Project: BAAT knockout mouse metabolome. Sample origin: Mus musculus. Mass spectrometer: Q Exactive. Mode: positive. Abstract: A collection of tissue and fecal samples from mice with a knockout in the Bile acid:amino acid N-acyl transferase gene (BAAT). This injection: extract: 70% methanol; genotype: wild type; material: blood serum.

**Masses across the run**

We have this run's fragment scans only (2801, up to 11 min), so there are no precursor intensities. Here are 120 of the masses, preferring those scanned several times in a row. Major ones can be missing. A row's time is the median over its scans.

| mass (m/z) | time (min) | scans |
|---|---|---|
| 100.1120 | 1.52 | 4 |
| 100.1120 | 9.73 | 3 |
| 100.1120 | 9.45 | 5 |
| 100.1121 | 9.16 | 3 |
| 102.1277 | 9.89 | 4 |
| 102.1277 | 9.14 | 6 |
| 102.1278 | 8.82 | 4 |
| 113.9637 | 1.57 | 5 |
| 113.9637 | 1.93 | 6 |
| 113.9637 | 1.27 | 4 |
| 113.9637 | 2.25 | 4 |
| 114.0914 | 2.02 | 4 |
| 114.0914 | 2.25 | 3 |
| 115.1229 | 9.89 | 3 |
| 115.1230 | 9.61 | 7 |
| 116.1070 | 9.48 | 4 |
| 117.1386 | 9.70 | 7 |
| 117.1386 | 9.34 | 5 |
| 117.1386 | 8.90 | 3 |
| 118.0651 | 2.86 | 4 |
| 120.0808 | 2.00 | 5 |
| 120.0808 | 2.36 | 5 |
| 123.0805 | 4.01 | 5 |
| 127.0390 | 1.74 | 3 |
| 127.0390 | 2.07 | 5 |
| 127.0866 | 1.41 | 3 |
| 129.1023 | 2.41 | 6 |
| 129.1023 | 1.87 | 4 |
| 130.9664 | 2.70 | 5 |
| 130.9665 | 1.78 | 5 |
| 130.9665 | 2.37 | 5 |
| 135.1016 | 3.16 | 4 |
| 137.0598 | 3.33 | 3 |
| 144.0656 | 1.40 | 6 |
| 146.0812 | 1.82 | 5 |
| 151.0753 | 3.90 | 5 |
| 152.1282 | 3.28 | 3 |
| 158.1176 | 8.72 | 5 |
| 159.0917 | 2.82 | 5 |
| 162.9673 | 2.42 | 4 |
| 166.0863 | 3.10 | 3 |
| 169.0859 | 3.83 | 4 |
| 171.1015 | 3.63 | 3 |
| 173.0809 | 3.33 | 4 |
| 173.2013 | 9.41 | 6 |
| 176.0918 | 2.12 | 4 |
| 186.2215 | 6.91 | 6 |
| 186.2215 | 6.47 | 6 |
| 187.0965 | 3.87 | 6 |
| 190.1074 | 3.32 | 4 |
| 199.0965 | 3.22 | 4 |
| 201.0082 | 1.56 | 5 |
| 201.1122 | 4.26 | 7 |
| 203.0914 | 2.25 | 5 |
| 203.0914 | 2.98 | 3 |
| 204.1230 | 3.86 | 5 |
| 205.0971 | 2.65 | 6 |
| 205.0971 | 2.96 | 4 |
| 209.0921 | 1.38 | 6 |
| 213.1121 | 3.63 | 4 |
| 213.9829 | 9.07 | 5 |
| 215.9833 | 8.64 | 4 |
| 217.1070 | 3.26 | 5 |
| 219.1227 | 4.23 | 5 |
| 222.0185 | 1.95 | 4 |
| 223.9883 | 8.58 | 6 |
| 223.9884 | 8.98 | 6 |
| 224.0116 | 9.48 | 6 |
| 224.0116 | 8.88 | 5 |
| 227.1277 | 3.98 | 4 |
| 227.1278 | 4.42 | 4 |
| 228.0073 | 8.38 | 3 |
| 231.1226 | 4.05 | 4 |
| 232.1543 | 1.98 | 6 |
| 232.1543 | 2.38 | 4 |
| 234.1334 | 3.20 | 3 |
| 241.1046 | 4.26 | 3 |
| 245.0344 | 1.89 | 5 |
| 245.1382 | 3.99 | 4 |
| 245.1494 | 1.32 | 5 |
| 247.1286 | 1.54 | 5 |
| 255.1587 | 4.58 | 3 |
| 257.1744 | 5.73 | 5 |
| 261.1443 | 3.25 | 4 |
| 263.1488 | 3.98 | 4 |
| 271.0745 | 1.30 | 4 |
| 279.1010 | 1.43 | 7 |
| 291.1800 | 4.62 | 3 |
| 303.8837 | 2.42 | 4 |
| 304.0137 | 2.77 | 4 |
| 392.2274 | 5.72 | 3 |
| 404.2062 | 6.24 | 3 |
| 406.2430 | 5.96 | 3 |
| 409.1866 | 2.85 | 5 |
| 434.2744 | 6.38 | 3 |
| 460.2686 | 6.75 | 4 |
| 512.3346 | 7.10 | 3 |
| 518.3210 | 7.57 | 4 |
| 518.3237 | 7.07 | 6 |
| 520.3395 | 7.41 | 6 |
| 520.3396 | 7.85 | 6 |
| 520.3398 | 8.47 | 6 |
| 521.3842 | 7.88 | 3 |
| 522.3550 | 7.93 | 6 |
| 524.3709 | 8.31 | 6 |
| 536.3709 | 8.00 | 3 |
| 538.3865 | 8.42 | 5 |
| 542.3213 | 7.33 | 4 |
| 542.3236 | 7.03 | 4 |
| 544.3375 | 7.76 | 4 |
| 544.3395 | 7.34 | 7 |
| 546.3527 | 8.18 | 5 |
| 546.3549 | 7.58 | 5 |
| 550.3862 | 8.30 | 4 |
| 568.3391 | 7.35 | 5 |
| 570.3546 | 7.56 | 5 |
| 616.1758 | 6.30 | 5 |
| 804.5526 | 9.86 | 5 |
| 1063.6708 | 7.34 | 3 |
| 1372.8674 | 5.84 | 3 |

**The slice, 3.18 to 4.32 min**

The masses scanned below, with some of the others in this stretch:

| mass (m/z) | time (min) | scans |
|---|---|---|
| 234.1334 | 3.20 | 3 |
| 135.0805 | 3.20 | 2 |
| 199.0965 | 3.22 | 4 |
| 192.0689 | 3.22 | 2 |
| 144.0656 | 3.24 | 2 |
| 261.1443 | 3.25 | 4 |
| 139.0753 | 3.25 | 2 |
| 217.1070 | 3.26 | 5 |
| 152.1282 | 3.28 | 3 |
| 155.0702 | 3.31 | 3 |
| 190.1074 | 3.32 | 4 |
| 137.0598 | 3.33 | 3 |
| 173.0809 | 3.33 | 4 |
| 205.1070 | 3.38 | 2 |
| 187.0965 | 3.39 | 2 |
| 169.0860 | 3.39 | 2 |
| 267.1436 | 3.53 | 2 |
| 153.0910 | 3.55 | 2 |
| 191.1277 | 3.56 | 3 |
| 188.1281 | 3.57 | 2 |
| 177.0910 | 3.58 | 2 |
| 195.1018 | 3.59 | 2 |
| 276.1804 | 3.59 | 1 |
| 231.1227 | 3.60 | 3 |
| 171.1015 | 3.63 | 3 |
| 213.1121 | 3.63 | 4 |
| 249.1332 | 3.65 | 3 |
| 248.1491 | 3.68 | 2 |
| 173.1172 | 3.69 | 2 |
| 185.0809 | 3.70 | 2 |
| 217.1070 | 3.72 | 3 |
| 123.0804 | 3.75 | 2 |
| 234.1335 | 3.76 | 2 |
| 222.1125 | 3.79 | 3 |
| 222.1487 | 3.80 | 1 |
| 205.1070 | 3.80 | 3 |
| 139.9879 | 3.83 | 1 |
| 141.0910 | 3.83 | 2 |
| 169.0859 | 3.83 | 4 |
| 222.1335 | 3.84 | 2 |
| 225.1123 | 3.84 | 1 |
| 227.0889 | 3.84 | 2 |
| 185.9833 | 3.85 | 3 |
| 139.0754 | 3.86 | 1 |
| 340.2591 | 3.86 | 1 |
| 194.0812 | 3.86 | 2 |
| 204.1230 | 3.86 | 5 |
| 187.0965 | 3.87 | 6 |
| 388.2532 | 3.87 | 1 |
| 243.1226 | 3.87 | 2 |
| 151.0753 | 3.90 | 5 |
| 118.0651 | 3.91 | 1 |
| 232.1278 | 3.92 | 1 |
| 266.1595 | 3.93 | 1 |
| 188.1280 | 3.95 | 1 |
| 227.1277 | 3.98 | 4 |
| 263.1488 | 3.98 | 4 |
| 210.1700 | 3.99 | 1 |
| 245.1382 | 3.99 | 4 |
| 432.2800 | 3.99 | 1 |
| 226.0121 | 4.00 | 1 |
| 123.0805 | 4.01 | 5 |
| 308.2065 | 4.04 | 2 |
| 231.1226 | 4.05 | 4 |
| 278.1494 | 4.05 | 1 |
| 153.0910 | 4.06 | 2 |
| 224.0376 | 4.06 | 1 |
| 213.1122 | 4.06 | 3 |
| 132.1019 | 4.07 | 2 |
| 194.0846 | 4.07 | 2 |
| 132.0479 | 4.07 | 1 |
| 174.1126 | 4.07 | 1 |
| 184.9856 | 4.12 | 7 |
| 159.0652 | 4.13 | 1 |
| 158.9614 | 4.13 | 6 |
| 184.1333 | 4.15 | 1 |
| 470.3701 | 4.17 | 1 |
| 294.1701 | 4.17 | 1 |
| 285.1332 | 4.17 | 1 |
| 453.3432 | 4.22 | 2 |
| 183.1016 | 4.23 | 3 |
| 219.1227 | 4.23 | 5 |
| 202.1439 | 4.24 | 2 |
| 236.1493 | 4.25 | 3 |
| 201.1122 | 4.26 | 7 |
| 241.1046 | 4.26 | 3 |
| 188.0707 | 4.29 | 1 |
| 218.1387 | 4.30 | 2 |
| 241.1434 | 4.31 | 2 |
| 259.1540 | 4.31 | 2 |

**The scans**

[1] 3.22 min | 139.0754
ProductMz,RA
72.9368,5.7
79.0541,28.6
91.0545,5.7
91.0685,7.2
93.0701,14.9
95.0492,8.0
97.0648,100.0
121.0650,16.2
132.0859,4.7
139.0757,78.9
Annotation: Ion formula C8H11O2+; adduct and structure open. (p = 1.00).
Peak assignments:
- 139.0757: C8H11O2+ precursor
- 121.0650: C8H9O+ loss of H2O
- 97.0648: C6H9O+ loss of C2H2O
- 95.0492: C6H7O+ loss of C2H4O
- 93.0701: C7H9+ loss of CH2O2
- 91.0545: C7H7+ loss of CH4O2
- 79.0541: C6H7+ loss of C2H4O2

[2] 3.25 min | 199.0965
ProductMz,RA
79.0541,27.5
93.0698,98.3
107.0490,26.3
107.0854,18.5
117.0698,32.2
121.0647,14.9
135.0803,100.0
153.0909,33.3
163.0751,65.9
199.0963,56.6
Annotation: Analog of Alyxialactone (CC1C(O)CC2C(CO)C(=O)OCC12); mass difference -2.0157, -H2. (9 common, 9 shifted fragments) Ion C10H15O4+, neutral C10H14O4. The formula is firmer than the structure.
Peak assignments:
- 199.0963: C10H15O4+ precursor
- 163.0751: C10H11O2+ loss of 2 H2O
- 153.0909: C9H13O2+ loss of CH2O2
- 135.0803: C9H11O+ loss of CH2O2 + H2O
- 121.0647: C8H9O+ loss of C2H6O3
- 117.0698: C9H9+
- 107.0854: C8H11+ loss of C2H4O4
- 107.0490: C7H7O+ loss of C3H8O3
- 93.0698: C7H9+
- 79.0541: C6H7+

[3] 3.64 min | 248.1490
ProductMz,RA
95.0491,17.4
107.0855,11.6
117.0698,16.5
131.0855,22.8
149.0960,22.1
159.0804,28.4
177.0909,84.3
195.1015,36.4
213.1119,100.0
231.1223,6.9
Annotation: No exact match. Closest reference: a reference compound, NC(CCCCCC(=O)O)CCCCC(=O)O ([M+H]+ 246.1700), shifted by +1.9793 (+O -CH2). (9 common, 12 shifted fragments) So [M+H]+ of C11H21NO5. The formula is firmer than the structure.
Peak assignments:
- 231.1223: C11H19O5+ loss of NH3
- 213.1119: C11H17O4+ loss of H2O + NH3
- 195.1015: C11H15O3+ loss of 2 H2O + NH3
- 177.0909: C11H13O2+
- 159.0804: C11H11O+
- 149.0960: C10H13O+
- 131.0855: C10H11+
- 107.0855: C8H11+
- 95.0491: C6H7O+

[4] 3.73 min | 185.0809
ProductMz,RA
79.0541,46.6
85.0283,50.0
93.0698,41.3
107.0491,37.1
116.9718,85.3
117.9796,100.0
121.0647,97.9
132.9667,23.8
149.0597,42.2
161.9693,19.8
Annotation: Ion formula C9H13O4+; adduct and structure open. (p = 0.98).
Peak assignments:
- 149.0597: C9H9O2+ loss of 2 H2O
- 121.0647: C8H9O+ loss of CH2O2 + H2O
- 107.0491: C7H7O+ loss of C2H6O3
- 93.0698: C7H9+ loss of C2H4O4
- 85.0283: C4H5O2+
- 79.0541: C6H7+

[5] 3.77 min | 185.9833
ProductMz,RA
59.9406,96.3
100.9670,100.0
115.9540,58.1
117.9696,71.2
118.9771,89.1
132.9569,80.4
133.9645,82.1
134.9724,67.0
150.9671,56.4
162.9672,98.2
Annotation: Reads as inorganic or metal-containing ion. (p = 0.80)

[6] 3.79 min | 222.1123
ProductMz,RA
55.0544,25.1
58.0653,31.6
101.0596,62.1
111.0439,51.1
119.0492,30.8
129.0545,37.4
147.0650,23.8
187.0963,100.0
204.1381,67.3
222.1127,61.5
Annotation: Best ion formula, uncertain: C12H16NO3+. (p = 0.82).
Peak assignments:
- 222.1127: C12H16NO3+ precursor
- 129.0545: C6H9O3+ loss of C6H7N
- 119.0492: C8H7O+
- 111.0439: C6H7O2+
- 101.0596: C5H9O2+
- 58.0653: C3H8N+
- 55.0544: C4H7+

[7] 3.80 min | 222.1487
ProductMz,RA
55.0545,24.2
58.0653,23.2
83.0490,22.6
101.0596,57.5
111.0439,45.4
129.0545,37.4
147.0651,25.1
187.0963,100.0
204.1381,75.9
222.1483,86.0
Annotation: Ion formula C13H20NO2+; adduct and structure open. (p = 0.95).
Peak assignments:
- 222.1483: C13H20NO2+ precursor
- 204.1381: C13H18NO+ loss of H2O
- 111.0439: C6H7O2+
- 101.0596: C5H9O2+
- 83.0490: C5H7O+
- 58.0653: C3H8N+
- 55.0545: C4H7+

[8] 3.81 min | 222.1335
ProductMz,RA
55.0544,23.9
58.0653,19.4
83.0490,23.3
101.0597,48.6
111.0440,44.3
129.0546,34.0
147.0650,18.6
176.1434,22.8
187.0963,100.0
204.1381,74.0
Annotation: C9H20NO5+; most likely C9H16O5 as [M+NH4]+. No structure assigned. (p = 0.99).
Peak assignments:
- 187.0963: C9H15O4+ loss of H2O + NH3
- 147.0650: C6H11O4+ loss of C3H9NO
- 129.0546: C6H9O3+
- 111.0440: C6H7O2+
- 101.0597: C5H9O2+
- 83.0490: C5H7O+
- 55.0544: C4H7+

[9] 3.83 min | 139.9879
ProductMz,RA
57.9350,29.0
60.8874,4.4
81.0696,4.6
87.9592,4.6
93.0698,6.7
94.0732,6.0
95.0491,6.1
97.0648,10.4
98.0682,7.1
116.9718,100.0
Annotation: Reads as inorganic or metal-containing ion. (p = 0.80)

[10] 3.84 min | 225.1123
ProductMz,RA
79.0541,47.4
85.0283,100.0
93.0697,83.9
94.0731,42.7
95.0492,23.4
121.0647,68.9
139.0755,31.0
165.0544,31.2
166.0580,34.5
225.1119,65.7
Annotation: C12H17O4+; most likely C12H16O4 as [M+H]+. No structure assigned. (p = 0.73).
Peak assignments:
- 225.1119: C12H17O4+ precursor
- 165.0544: C9H9O3+ loss of C3H8O
- 139.0755: C8H11O2+ loss of C4H6O2
- 121.0647: C8H9O+
- 95.0492: C6H7O+
- 93.0697: C7H9+
- 85.0283: C4H5O2+
- 79.0541: C6H7+

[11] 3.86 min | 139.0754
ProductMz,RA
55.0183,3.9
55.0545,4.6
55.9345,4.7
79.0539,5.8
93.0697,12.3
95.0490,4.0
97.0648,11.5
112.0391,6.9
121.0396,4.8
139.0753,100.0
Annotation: C8H11O2+; most likely C8H10O2 as [M+H]+. No structure assigned. (p = 0.81).
Peak assignments:
- 139.0753: C8H11O2+ precursor
- 97.0648: C6H9O+ loss of C2H2O
- 95.0490: C6H7O+ loss of C2H4O
- 93.0697: C7H9+ loss of CH2O2
- 79.0539: C6H7+ loss of C2H4O2
- 55.0545: C4H7+ loss of C4H4O2
- 55.0183: C3H3O+ loss of C5H8O
Possible structures for C8H10O2 [M+H]+ (probability):
- 0.07 3-Acetyl-2,5-dimethylfuran, CC(=O)c1cc(C)oc1C
- 0.04 5-ethenyl-3-ethylideneoxolan-2-one, C=CC1CC(=CC)C(=O)O1
- 0.03 4-ethenyl-3-ethylideneoxolan-2-one, C=CC1COC(=O)C1=CC
- 0.86 none of these

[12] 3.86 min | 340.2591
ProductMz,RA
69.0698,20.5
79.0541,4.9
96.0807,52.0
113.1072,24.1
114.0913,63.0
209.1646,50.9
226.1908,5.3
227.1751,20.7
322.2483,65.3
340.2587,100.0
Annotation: Likely O=C1CCCCCNC(=O)CCCCCNC(=O)CCCCCN1 (C18H33N3O3, [M+H]+). (p = 0.75).
Peak assignments:
- 340.2587: C18H34N3O3+ precursor
- 322.2483: C18H32N3O2+ loss of H2O
- 227.1751: C12H23N2O2+
- 226.1908: C12H24N3O+
- 209.1646: C12H21N2O+
- 114.0913: C6H12NO+
- 113.1072: C6H13N2+
- 96.0807: C6H10N+
- 79.0541: C6H7+
- 69.0698: C5H9+
Possible structures for C18H33N3O3 [M+H]+ (probability):
- 0.75 O=C1CCCCCNC(=O)CCCCCNC(=O)CCCCCN1
- 0.25 none of these

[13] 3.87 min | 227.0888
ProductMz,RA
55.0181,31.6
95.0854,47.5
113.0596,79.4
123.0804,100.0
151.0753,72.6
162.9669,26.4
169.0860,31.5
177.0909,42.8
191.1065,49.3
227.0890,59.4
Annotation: Appears at about the same time as scan 8, and together they fit one molecule, C9H16O5, as [M+NH4]+ there and [M+Na]+ here. So this ion is probably C9H16NaO5+.
Peak assignments:
- 227.0890: C9H16NaO5+ precursor
- 169.0860: C9H13O3+
- 151.0753: C9H11O2+
- 123.0804: C8H11O+
- 113.0596: C6H9O2+
- 95.0854: C7H11+
- 55.0181: C3H3O+

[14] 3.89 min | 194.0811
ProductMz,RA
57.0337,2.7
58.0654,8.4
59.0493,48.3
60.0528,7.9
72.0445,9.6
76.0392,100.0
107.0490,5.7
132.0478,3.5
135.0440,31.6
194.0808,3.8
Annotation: Likely Phenylacetylglycine, O=C(O)CNC(=O)Cc1ccccc1 (C10H11NO3, [M+H]+). (p = 0.85).
Peak assignments:
- 194.0808: C10H12NO3+ precursor
- 135.0440: C8H7O2+ loss of C2H5NO
- 107.0490: C7H7O+ loss of C3H5NO2
- 76.0392: C2H6NO2+
- 72.0445: C3H6NO+
- 59.0493: C3H7O+
- 58.0654: C3H8N+
Possible structures for C10H11NO3 [M+H]+ (probability):
- 0.85 Phenylacetylglycine, O=C(O)CNC(=O)Cc1ccccc1
- 0.15 none of these

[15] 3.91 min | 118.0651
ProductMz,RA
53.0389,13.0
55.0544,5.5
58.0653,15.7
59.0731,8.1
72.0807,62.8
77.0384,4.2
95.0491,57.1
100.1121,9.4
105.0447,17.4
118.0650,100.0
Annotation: Ion formula C8H8N+; adduct and structure open.

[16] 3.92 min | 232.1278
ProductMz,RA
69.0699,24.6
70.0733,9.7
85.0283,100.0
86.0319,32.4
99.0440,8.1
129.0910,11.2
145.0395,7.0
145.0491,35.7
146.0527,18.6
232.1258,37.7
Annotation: By mass alone: 129.0910 C7H13O2+, 99.0440 C5H7O2+, 85.0283 C4H5O2+, 69.0699 C5H9+.

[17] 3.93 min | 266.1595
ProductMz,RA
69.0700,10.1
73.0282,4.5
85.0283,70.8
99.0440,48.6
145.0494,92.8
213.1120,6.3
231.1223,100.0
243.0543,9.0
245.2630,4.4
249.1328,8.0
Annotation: C11H24NO6+; most likely C11H20O6 as [M+NH4]+. No structure assigned. (p = 0.98).
Peak assignments:
- 249.1328: C11H21O6+ loss of NH3
- 231.1223: C11H19O5+ loss of H2O + NH3
- 213.1120: C11H17O4+ loss of 2 H2O + NH3
- 145.0494: C6H9O4+
- 99.0440: C5H7O2+
- 85.0283: C4H5O2+
- 73.0282: C3H5O2+
- 69.0700: C5H9+

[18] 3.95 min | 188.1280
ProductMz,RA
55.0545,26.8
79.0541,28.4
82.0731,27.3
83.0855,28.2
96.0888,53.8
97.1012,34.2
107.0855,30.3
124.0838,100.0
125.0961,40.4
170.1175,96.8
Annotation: Ion formula C9H18NO3+; adduct and structure open. (p = 1.00).
Peak assignments:
- 170.1175: C9H16NO2+ loss of H2O
- 125.0961: C8H13O+ loss of CH5NO2
- 107.0855: C8H11+
- 97.1012: C7H13+ loss of C2H5NO3
- 83.0855: C6H11+
- 79.0541: C6H7+
- 55.0545: C4H7+

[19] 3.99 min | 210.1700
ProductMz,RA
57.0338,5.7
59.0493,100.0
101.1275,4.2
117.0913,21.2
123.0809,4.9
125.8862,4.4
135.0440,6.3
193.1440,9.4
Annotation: C9H24NO4+; most likely C9H20O4 as [M+NH4]+. No structure assigned. (p = 0.97).
Peak assignments:
- 193.1440: C9H21O4+ loss of NH3
- 117.0913: C6H13O2+
- 59.0493: C3H7O+
- 57.0338: C3H5O+
Possible structures for C9H20O4 [M+NH4]+ (probability):
- 0.14 1-[2-(2-hydroxypropoxy)propoxy]propan-2-ol, CC(O)COCC(C)OCC(C)O
- 0.12 3-[3-(3-hydroxypropoxy)propoxy]propan-1-ol, OCCCOCCCOCCCO
- 0.07 2-[2-(2-hydroxypropoxy)propoxy]propan-1-ol, CC(O)COC(C)COC(C)CO
- 0.67 none of these

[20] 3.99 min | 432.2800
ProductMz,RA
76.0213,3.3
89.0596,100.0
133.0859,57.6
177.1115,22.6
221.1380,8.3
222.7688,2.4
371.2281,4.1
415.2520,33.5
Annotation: Likely Nonaethylene glycol, OCCOCCOCCOCCOCCOCCOCCOCCOCCO (C18H38O10, [M+NH4]+). (p = 0.88). Likely class: Organooxygen compounds.
Peak assignments:
- 371.2281: C16H35O9+ (*OCCOCCOCCOCCOCCOCCOCCOCCO)
- 221.1380: C10H21O5+ (*CCOCCOCCOCCOCCO)
- 177.1115: C8H17O4+ (*CCOCCOCCOCCO)
- 133.0859: C6H13O3+ (*CCOCCOCCO)
- 89.0596: C4H9O2+ (*CCOCCO)
Possible structures for C18H38O10 [M+NH4]+ (probability):
- 0.88 Nonaethylene glycol, OCCOCCOCCOCCOCCOCCOCCOCCOCCO
- 0.12 none of these

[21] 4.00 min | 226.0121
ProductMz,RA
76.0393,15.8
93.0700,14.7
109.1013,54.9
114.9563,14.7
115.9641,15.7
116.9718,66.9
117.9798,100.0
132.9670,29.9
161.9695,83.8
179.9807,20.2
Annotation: Reads as inorganic or metal-containing ion. A better scan would help confirm this. (p = 0.78)

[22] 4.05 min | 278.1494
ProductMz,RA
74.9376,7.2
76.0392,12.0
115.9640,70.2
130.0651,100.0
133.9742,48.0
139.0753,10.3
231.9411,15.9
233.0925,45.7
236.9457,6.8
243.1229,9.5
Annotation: C14H20N3O3+; most likely C14H16N2O3 as [M+NH4]+. No structure assigned. A better scan would help confirm this. (p = 0.72).
Peak assignments:
- 233.0925: C12H13N2O3+ loss of C2H7N
- 139.0753: C8H11O2+
- 130.0651: C9H8N+
- 76.0392: C2H6NO2+

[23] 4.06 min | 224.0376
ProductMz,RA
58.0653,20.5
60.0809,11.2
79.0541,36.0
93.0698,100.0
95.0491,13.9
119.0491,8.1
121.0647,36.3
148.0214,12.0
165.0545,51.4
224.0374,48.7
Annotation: Formula only (level 4): C10H9NO3S, [M+H]+.
Peak assignments:
- 224.0374: C10H10NO3S+ precursor
- 165.0545: C9H9O3+ loss of CHNS
- 148.0214: C8H6NS+ loss of C2H4O3
- 121.0647: C8H9O+
- 119.0491: C8H7O+
- 95.0491: C6H7O+
- 93.0698: C7H9+
- 79.0541: C6H7+

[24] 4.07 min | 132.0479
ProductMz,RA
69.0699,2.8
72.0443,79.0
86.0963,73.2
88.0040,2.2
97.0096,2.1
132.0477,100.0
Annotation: By mass alone: 72.0443 C3H6NO+.

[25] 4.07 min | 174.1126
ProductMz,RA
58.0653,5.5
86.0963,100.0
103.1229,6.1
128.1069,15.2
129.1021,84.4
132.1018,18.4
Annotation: C8H16NO3+; most likely C8H15NO3 as [M+H]+. No structure assigned. (p = 1.00). Likely class: Carboxylic acids and derivatives.
Peak assignments:
- 132.1018: C6H14NO2+ loss of C2H2O
- 128.1069: C7H14NO+ loss of CH2O2
- 86.0963: C5H12N+ loss of C3H4O3
- 58.0653: C3H8N+
Possible structures for C8H15NO3 [M+H]+ (probability):
- 0.46 N-acetyl-l-leucine, CC(=O)NC(CC(C)C)C(=O)O
- 0.09 N-Acetyl-allo-isoleucine, CCC(C)C(NC(C)=O)C(=O)O
- 0.05 N-acetyl-d-norleucine, CCCCC(NC(C)=O)C(=O)O
- 0.40 none of these

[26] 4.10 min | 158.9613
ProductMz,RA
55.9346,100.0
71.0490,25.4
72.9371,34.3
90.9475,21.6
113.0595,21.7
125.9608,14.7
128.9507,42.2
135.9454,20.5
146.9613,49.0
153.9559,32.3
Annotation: Reads as salt cluster ion. (p = 0.80)

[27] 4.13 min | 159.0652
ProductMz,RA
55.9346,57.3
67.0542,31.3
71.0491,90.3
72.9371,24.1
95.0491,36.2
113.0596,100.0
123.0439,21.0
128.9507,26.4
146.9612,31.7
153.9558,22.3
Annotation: C7H11O4+; most likely C7H10O4 as [M+H]+. No structure assigned. (p = 0.83).
Peak assignments:
- 123.0439: C7H7O2+ loss of 2 H2O
- 113.0596: C6H9O2+ loss of CH2O2
- 95.0491: C6H7O+ loss of CH2O2 + H2O
- 71.0491: C4H7O+ loss of C3H4O3
- 67.0542: C5H7+ loss of C2H4O4

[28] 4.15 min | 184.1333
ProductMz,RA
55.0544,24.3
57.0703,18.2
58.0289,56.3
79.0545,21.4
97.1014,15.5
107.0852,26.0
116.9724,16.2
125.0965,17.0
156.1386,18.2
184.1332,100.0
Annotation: Likely 9-(methylamino)-9-oxononanoic acid, CNC(=O)CCCCCCCC(=O)O (C10H19NO3, [M+H-H2O]+). (p = 0.72).
Peak assignments:
- 184.1332: C10H18NO2+ precursor
- 156.1386: C9H18NO+ loss of CO
- 125.0965: C8H13O+ loss of C2H5NO
- 107.0852: C8H11+ loss of C2H7NO2
- 97.1014: C7H13+ loss of C3H5NO2
- 79.0545: C6H7+
- 58.0289: C2H4NO+
- 57.0703: C4H9+
- 55.0544: C4H7+
Possible structures for C10H19NO3 [M+H-H2O]+ (probability):
- 0.72 9-(methylamino)-9-oxononanoic acid, CNC(=O)CCCCCCCC(=O)O
- 0.28 none of these

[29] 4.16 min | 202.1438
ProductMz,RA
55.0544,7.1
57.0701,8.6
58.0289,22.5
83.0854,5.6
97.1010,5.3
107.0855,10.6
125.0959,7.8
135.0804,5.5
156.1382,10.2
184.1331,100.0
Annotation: Likely 9-(methylamino)-9-oxononanoic acid, CNC(=O)CCCCCCCC(=O)O (C10H19NO3, [M+H]+). (p = 0.74).
Peak assignments:
- 184.1331: C10H18NO2+ loss of H2O
- 156.1382: C9H18NO+ loss of CH2O2
- 135.0804: C9H11O+
- 125.0959: C8H13O+ loss of C2H7NO2
- 107.0855: C8H11+
- 97.1010: C7H13+
- 83.0854: C6H11+
- 58.0289: C2H4NO+
- 57.0701: C4H9+
- 55.0544: C4H7+
Possible structures for C10H19NO3 [M+H]+ (probability):
- 0.74 9-(methylamino)-9-oxononanoic acid, CNC(=O)CCCCCCCC(=O)O
- 0.26 none of these

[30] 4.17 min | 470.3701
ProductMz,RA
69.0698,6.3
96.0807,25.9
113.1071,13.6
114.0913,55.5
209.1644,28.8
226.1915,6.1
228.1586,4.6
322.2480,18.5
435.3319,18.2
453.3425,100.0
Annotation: [M+NH4]+ of C24H44N4O4; best candidate, uncertain: O=C1CCCCCNC(=O)CCCCCNC(=O)CCCCCNC(=O)CCCCCN1. (p = 0.62).
Peak assignments:
- 453.3425: C24H45N4O4+ loss of NH3
- 435.3319: C24H43N4O3+ loss of H2O + NH3
- 322.2480: C18H32N3O2+
- 228.1586: C12H22NO3+
- 226.1915: C12H24N3O+
- 209.1644: C12H21N2O+
- 114.0913: C6H12NO+
- 113.1071: C6H13N2+
- 96.0807: C6H10N+
- 69.0698: C5H9+
Possible structures for C24H44N4O4 [M+NH4]+ (probability):
- 0.62 O=C1CCCCCNC(=O)CCCCCNC(=O)CCCCCNC(=O)CCCCCN1
- 0.38 none of these

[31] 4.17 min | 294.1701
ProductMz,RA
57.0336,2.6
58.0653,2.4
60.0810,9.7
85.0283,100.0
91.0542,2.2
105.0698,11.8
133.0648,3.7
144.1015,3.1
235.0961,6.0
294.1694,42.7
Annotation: Ion formula C16H24NO4+; adduct and structure open. (p = 1.00). Likely class: Fatty Acyls.
Peak assignments:
- 294.1694: C16H24NO4+ precursor
- 235.0961: C13H15O4+ loss of C3H9N
- 105.0698: C8H9+
- 85.0283: C4H5O2+
- 60.0810: C3H10N+

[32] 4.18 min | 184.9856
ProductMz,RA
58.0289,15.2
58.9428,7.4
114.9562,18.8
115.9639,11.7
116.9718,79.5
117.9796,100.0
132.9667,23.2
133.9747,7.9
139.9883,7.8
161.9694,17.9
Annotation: Reads as inorganic or metal-containing ion. (p = 0.80)

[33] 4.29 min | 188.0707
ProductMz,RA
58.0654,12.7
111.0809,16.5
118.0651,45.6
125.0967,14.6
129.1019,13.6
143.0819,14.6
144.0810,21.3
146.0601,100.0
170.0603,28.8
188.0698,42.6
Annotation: Ion formula C11H10NO2+; adduct and structure open. (p = 1.00).
Peak assignments:
- 188.0698: C11H10NO2+ precursor
- 170.0603: C11H8NO+ loss of H2O
- 146.0601: C9H8NO+ loss of C2H2O
- 144.0810: C10H10N+ loss of CO2
- 118.0651: C8H8N+ loss of C3H2O2

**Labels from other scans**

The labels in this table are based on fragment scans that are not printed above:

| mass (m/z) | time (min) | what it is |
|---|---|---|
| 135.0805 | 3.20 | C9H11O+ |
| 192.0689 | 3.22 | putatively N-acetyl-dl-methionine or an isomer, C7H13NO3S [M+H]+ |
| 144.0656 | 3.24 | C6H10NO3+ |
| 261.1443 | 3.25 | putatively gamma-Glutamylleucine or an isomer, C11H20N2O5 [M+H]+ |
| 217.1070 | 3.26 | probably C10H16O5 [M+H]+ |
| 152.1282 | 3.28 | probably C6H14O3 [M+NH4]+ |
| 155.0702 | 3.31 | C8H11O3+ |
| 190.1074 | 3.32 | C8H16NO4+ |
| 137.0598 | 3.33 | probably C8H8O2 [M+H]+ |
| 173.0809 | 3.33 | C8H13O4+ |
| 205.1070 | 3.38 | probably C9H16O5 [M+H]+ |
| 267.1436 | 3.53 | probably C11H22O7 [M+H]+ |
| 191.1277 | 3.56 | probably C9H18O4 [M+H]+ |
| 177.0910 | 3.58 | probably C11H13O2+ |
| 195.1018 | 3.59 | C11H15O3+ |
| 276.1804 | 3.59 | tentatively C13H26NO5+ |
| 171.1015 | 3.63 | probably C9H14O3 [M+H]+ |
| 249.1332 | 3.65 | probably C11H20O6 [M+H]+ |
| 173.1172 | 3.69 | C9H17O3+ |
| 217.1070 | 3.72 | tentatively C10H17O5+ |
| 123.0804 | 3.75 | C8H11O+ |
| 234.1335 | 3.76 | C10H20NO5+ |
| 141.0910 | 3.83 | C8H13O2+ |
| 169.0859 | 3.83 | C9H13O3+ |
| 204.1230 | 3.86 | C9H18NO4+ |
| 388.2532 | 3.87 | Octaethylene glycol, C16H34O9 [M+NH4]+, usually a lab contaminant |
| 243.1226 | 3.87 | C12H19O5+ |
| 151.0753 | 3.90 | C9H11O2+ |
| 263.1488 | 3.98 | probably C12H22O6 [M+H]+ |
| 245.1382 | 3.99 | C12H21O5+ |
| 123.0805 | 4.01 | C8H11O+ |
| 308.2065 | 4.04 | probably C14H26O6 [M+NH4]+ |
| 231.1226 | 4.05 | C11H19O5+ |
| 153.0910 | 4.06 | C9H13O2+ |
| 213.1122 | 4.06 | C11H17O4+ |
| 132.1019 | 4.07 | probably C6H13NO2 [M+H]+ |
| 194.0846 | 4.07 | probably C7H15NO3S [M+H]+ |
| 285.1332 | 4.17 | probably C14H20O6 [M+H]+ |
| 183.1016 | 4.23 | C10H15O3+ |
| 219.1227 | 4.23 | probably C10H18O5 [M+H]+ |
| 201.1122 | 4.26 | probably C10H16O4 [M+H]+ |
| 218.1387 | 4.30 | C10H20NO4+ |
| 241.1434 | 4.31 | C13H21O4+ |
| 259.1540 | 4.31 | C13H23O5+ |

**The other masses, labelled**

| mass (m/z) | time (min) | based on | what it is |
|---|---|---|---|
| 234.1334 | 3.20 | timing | probably [M+NH4]+ of the molecule that gives 217.1070 (C10H16O5) |
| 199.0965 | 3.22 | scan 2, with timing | probably [M+H-H2O]+ of the molecule that gives 217.1070 (C10H16O5) |
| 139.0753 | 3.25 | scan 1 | C8H11O2+ |
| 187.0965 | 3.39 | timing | probably [M+H-H2O]+ of the molecule that gives 205.1070 (C9H16O5) |
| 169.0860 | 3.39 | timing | probably [M+H-2H2O]+ of the molecule that gives 205.1070 (C9H16O5) |
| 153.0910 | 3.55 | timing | probably [M+H-H2O]+ of the molecule that gives 171.1015 (C9H14O3) |
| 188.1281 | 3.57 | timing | probably [M+NH4]+ of the molecule that gives 171.1015 (C9H14O3) |
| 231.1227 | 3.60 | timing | probably [M+H-NH3]+ of the molecule that gives 248.1491 (C11H21NO5) |
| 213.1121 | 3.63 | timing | probably [M+H-2H2O]+ of the molecule that gives 249.1332 (C11H20O6) |
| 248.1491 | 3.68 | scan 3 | probably C11H21NO5 [M+H]+ |
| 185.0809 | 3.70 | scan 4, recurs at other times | C9H13O4+ (perhaps background, or a peak's tail) |
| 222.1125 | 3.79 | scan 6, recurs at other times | tentatively C12H16NO3+ (perhaps background, or a peak's tail) |
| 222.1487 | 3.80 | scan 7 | C13H20NO2+ |
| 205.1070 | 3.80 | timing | probably [M+H]+ of the molecule that gives 222.1335 (C9H16O5) |
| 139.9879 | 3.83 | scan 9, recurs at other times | probably an inorganic or metal-containing ion (perhaps background, or a peak's tail) |
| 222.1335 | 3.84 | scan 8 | probably C9H16O5 [M+NH4]+ |
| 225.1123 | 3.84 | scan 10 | probably C12H16O4 [M+H]+ |
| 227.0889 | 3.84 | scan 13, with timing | probably [M+Na]+ of the molecule that gives 222.1335 (C9H16O5) |
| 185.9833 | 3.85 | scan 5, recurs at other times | probably an inorganic or metal-containing ion (perhaps background, or a peak's tail) |
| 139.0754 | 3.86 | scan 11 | probably C8H10O2 [M+H]+ |
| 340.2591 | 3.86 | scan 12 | likely O=C1CCCCCNC(=O)CCCCCNC(=O)CCCCCN1, C18H33N3O3 [M+H]+, usually a lab contaminant |
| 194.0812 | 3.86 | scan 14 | likely Phenylacetylglycine, C10H11NO3 [M+H]+ |
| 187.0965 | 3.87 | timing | probably [M+H-H2O]+ of the molecule that gives 222.1335 (C9H16O5) |
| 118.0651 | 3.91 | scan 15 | probably C8H8N+ |
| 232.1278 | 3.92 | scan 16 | unknown |
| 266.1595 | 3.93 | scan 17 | probably C11H20O6 [M+NH4]+ |
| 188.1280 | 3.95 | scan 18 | C9H18NO3+ |
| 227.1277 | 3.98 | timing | probably [M+H-2H2O]+ of the molecule that gives 263.1488 (C12H22O6) |
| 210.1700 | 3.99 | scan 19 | probably C9H20O4 [M+NH4]+ |
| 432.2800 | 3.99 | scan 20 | likely Nonaethylene glycol, C18H38O10 [M+NH4]+, usually a lab contaminant |
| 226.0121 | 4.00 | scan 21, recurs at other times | probably an inorganic or metal-containing ion (perhaps background, or a peak's tail) |
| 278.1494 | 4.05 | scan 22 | probably C14H16N2O3 [M+NH4]+ |
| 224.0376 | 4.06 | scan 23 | probably C10H9NO3S [M+H]+ |
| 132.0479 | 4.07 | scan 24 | unknown |
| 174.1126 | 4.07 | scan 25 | probably C8H15NO3 [M+H]+ |
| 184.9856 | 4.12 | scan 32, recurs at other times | probably an inorganic or metal-containing ion (perhaps background, or a peak's tail) |
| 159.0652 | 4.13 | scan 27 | probably C7H10O4 [M+H]+ |
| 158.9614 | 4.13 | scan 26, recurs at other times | probably a salt cluster ion (perhaps background, or a peak's tail) |
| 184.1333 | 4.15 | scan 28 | likely 9-(methylamino)-9-oxononanoic acid, C10H19NO3 [M+H-H2O]+ |
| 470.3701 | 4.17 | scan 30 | tentatively O=C1CCCCCNC(=O)CCCCCNC(=O)CCCCCNC(=O)CCCCCN1, C24H44N4O4 [M+NH4]+, usually a lab contaminant |
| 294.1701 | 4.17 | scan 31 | C16H24NO4+ |
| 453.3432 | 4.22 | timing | probably [M+H]+ of the molecule that gives 470.3701 (tentatively O=C1CCCCCNC(=O)CCCCCNC(=O)CCCCCNC(=O)CCCCCN1), usually a lab contaminant |
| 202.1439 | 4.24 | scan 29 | likely 9-(methylamino)-9-oxononanoic acid, C10H19NO3 [M+H]+ |
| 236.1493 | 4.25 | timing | probably [M+NH4]+ of the molecule that gives 219.1227 (C10H18O5) |
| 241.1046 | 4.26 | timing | probably [M+Na]+ of the molecule that gives 219.1227 (C10H18O5) |
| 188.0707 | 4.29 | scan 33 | C11H10NO2+ |

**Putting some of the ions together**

- At 3.26 min, 3 masses probably come from one molecule, C10H16O5: 217.1070 [M+H]+, 234.1334 [M+NH4]+ and 199.0965 [M+H-H2O]+.
- At 3.38 min, 3 masses probably come from one molecule, C9H16O5: 205.1070 [M+H]+, 187.0965 [M+H-H2O]+ and 169.0860 [M+H-2H2O]+.
- At 3.63 min, 3 masses probably come from one molecule, C9H14O3: 171.1015 [M+H]+, 188.1281 [M+NH4]+ and 153.0910 [M+H-H2O]+.
- At 3.65 min, 2 masses probably come from one molecule, C11H20O6: 249.1332 [M+H]+ and 213.1121 [M+H-2H2O]+.
- At 3.68 min, 2 masses probably come from one molecule, C11H21NO5: 248.1491 [M+H]+ and 231.1227 [M+H-NH3]+.
- At 3.84 min, 4 masses probably come from one molecule, C9H16O5: 222.1335 [M+NH4]+, 205.1070 [M+H]+, 227.0889 [M+Na]+ and 187.0965 [M+H-H2O]+.
- At 3.98 min, 2 masses probably come from one molecule, C12H22O6: 263.1488 [M+H]+ and 227.1277 [M+H-2H2O]+.
- At 4.17 min, 2 masses probably come from one molecule, tentatively O=C1CCCCCNC(=O)CCCCCNC(=O)CCCCCNC(=O)CCCCCN1 (C24H44N4O4), usually a lab contaminant: 470.3701 [M+NH4]+ and 453.3432 [M+H]+.
- At 4.23 min, 3 masses probably come from one molecule, C10H18O5: 219.1227 [M+H]+, 241.1046 [M+Na]+ and 236.1493 [M+NH4]+.